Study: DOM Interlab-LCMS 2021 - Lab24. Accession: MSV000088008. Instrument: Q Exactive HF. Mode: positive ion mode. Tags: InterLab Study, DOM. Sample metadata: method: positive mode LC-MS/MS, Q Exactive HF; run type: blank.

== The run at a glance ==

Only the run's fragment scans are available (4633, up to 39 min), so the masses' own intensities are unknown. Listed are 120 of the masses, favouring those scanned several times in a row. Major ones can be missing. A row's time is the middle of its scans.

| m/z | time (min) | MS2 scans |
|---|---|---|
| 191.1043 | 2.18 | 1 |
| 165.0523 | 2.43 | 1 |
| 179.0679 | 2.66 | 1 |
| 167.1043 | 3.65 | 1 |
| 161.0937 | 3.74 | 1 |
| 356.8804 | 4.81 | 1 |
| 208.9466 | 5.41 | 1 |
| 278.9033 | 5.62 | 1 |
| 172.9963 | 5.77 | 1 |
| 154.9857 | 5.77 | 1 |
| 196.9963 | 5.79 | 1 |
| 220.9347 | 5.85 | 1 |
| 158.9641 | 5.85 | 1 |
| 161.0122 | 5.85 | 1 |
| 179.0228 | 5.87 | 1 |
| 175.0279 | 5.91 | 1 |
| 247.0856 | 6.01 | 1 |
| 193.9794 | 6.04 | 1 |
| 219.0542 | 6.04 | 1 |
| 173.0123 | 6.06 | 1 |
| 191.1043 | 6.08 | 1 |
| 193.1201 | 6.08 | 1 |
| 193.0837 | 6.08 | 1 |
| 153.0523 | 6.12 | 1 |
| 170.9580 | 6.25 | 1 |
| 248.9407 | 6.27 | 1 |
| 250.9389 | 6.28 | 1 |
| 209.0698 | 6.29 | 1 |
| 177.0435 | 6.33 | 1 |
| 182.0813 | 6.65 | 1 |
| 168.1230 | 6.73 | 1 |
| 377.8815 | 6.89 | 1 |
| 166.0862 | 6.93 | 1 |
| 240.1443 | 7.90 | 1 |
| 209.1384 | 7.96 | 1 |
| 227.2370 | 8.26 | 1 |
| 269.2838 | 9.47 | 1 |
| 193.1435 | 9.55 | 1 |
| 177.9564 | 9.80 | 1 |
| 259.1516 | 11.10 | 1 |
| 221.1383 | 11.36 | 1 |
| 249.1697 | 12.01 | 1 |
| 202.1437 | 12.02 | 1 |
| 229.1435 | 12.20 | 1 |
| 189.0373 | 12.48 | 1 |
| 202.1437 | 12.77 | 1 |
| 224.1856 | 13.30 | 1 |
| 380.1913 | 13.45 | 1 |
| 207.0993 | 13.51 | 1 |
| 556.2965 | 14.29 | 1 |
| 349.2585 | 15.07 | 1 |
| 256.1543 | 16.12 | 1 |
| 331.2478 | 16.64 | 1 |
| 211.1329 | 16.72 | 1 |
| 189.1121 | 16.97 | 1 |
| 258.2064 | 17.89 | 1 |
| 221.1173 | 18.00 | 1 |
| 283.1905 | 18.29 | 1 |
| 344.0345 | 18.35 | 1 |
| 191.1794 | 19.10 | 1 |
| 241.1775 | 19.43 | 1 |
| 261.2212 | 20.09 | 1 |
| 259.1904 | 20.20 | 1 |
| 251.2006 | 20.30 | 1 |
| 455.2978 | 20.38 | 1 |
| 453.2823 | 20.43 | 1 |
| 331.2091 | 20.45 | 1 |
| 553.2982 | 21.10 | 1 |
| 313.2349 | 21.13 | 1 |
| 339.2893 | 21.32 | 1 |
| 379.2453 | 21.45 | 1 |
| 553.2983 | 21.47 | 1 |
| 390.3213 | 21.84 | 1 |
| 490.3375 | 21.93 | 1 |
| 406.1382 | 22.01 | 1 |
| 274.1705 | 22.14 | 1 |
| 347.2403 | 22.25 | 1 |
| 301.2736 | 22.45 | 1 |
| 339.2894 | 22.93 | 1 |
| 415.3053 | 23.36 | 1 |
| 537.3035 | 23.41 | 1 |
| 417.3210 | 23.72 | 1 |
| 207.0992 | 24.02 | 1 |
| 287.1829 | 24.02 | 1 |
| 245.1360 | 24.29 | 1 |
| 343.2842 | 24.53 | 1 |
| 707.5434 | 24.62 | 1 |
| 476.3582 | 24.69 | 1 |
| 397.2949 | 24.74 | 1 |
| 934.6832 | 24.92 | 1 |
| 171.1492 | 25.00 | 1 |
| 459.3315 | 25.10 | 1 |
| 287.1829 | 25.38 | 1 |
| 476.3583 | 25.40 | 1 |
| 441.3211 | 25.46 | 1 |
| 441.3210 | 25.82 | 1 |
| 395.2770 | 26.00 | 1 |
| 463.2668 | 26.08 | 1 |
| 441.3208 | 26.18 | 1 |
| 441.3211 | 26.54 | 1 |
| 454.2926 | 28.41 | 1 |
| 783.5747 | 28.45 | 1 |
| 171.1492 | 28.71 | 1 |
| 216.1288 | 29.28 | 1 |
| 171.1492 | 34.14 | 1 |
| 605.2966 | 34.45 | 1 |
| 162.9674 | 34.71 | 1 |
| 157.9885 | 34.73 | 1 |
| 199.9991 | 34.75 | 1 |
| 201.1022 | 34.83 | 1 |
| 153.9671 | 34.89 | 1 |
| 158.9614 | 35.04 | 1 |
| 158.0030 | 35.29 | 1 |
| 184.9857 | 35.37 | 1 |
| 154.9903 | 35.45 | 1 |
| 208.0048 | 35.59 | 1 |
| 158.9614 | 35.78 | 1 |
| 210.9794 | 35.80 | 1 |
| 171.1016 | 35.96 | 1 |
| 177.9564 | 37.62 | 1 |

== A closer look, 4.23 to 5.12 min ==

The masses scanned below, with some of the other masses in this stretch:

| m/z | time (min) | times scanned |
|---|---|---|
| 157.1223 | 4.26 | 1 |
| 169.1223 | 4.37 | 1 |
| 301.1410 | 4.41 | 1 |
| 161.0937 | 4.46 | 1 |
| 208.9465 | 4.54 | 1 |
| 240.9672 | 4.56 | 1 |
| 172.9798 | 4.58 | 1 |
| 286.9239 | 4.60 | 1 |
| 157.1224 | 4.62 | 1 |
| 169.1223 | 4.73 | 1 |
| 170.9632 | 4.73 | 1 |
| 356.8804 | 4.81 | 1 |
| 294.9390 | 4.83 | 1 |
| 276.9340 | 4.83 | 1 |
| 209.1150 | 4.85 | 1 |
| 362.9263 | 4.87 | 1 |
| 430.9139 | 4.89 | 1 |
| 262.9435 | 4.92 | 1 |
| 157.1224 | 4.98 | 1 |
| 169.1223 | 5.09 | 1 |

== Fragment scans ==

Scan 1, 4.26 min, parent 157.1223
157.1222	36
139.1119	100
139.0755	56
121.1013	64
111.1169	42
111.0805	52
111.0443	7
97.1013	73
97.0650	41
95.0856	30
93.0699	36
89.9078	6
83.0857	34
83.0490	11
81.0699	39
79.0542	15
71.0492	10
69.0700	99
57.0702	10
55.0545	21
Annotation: Ion C9H17O2+, likely [M+H]+ of C9H16O2; structure open.
Chance of each structure for C9H16O2 [M+H]+:
  10% Delta-nonalactone, CCCCC1CCCC(=O)O1
  8% Allyl hexanoate, C=CCOC(=O)CCCCC
  6% Hept-trans-2-en-1-yl acetate, CCCCC=CCOC(C)=O
  6% 8-ethyloxocan-2-one, CCC1CCCCCC(=O)O1
  5% -Nonanolactone, CCCCCC1CCC(=O)O1
  65% none of these

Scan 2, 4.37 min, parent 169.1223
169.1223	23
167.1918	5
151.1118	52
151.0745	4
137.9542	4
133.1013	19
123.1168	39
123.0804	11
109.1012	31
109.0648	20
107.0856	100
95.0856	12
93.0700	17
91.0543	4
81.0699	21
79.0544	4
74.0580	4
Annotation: Peaks explained: 151.1118 C10H15O+, 107.0856 C8H11+. Ion C10H17O2+, likely [M+H]+ of C10H16O2; structure open.

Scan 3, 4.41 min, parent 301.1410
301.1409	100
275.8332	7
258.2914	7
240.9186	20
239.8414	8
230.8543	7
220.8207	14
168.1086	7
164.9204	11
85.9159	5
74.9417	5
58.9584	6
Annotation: Best ion formula, uncertain: C16H22NaO4+.

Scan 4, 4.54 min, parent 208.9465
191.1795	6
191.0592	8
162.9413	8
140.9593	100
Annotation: Likely inorganic or metal-containing ion.

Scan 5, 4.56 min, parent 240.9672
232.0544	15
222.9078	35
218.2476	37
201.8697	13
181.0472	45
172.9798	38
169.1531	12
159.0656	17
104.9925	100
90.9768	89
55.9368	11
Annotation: Probably not a sample metabolite as such: salt cluster ion, C4H5O6Na4+.

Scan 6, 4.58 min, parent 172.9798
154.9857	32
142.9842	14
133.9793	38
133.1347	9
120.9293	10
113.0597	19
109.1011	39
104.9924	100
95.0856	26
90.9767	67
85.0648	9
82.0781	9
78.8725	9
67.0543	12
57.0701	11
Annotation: Probably not a sample metabolite as such: salt cluster ion, C3H4O4Na3+.

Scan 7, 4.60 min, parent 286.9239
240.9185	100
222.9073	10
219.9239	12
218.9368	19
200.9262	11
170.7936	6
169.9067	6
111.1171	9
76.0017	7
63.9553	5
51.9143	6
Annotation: Likely inorganic or metal-containing ion.

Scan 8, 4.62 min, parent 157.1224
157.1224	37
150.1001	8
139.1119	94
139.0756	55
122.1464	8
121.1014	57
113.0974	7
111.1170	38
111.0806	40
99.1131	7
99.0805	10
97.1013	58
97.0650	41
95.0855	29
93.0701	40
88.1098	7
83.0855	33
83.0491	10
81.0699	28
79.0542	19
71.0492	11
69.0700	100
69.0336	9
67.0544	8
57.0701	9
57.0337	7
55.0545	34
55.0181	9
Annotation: Ion C9H17O2+, likely [M+H]+ of C9H16O2; structure open. Class: Lactones.
Chance of each structure for C9H16O2 [M+H]+:
  3% Hept-trans-2-en-1-yl acetate, CCCCC=CCOC(C)=O
  3% hex-2-en-1-yl propanoate, CCCC=CCOC(=O)CC
  3% Delta-nonalactone, CCCCC1CCCC(=O)O1
  3% Allyl hexanoate, C=CCOC(=O)CCCCC
  88% none of these

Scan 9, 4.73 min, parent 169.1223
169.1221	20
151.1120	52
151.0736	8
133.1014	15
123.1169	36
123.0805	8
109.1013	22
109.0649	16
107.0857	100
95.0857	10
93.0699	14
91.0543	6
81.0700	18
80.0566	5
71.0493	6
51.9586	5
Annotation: Ion C10H17O2+, likely [M+H]+ of C10H16O2; structure open.

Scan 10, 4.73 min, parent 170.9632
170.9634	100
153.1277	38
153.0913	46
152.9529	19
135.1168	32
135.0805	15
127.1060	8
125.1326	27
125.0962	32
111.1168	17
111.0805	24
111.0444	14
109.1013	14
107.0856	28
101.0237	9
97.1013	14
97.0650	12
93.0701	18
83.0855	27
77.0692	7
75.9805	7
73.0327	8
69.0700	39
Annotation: Precursor loses H2O to 152.9529. No formula scored well. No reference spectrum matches.

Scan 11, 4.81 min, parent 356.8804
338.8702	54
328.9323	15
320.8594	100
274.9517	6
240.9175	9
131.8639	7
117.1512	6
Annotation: Precursor loses H2O to 338.8702, 2 H2O to 320.8594. No formula scored well. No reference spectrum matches.

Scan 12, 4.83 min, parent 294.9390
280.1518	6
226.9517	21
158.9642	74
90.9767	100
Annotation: Likely salt cluster ion.

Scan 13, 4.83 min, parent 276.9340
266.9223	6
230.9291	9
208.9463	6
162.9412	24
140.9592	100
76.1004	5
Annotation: Likely inorganic or metal-containing ion.

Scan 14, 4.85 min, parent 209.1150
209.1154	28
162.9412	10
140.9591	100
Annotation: Best ion formula, uncertain: C10H18NaO3+. This ion alone may not settle the call. Some main peaks are unassigned, so the spectrum may be mixed.

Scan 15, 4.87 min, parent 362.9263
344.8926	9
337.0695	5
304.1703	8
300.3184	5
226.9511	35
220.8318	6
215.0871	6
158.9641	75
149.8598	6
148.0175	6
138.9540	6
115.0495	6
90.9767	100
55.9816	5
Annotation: Likely salt cluster ion.

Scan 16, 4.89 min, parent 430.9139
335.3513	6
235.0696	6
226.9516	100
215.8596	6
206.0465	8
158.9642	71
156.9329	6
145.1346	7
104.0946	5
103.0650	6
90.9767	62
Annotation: Likely salt cluster ion.

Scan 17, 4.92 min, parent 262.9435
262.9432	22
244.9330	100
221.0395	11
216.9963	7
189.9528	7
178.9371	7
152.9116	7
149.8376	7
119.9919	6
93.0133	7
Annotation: Likely inorganic or metal-containing ion.

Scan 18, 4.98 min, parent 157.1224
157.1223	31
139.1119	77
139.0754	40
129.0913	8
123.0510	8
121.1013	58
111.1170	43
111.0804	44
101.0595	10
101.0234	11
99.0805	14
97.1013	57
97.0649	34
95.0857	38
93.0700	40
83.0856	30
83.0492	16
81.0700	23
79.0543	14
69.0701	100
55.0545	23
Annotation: Ion C9H17O2+, likely [M+H]+ of C9H16O2; structure open.
Chance of each structure for C9H16O2 [M+H]+:
  3% Hept-trans-2-en-1-yl acetate, CCCCC=CCOC(C)=O
  3% hex-2-en-1-yl propanoate, CCCC=CCOC(=O)CC
  3% Delta-nonalactone, CCCCC1CCCC(=O)O1
  3% Allyl hexanoate, C=CCOC(=O)CCCCC
  88% none of these

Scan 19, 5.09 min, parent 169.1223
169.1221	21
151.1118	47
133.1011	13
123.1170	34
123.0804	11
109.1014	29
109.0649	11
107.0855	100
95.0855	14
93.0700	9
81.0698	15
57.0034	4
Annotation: Ion C10H17O2+, likely [M+H]+ of C10H16O2; structure open.

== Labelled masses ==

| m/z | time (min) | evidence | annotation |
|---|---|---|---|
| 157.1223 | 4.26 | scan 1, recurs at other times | probably C9H16O2 [M+H]+ (perhaps background, or a peak's tail) |
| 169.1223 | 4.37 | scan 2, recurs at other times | probably C10H16O2 [M+H]+ (perhaps background, or a peak's tail) |
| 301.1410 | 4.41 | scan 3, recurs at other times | tentatively C16H22NaO4+ (perhaps background, or a peak's tail) |
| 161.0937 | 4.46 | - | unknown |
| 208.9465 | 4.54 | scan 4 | probably an inorganic or metal-containing ion |
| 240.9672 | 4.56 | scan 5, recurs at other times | probably a salt cluster ion (perhaps background, or a peak's tail) |
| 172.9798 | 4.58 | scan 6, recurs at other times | probably a salt cluster ion (perhaps background, or a peak's tail) |
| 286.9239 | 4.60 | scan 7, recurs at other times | probably an inorganic or metal-containing ion (perhaps background, or a peak's tail) |
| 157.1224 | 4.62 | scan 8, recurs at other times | probably C9H16O2 [M+H]+ (perhaps background, or a peak's tail) |
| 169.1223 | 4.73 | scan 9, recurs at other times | probably C10H16O2 [M+H]+ (perhaps background, or a peak's tail) |
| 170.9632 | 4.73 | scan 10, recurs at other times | unknown (perhaps background, or a peak's tail) |
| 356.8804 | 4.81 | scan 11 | unknown |
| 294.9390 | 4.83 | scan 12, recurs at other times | probably a salt cluster ion (perhaps background, or a peak's tail) |
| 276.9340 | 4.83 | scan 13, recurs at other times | probably an inorganic or metal-containing ion (perhaps background, or a peak's tail) |
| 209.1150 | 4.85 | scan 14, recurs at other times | tentatively C10H18NaO3+ (the spectrum may be mixed) (perhaps background, or a peak's tail) |
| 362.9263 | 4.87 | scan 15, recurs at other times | probably a salt cluster ion (perhaps background, or a peak's tail) |
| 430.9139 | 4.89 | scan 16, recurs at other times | probably a salt cluster ion (perhaps background, or a peak's tail) |
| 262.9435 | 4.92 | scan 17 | probably an inorganic or metal-containing ion |
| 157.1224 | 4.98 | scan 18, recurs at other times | probably C9H16O2 [M+H]+ (perhaps background, or a peak's tail) |
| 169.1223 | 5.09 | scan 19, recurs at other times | probably C10H16O2 [M+H]+ (perhaps background, or a peak's tail) |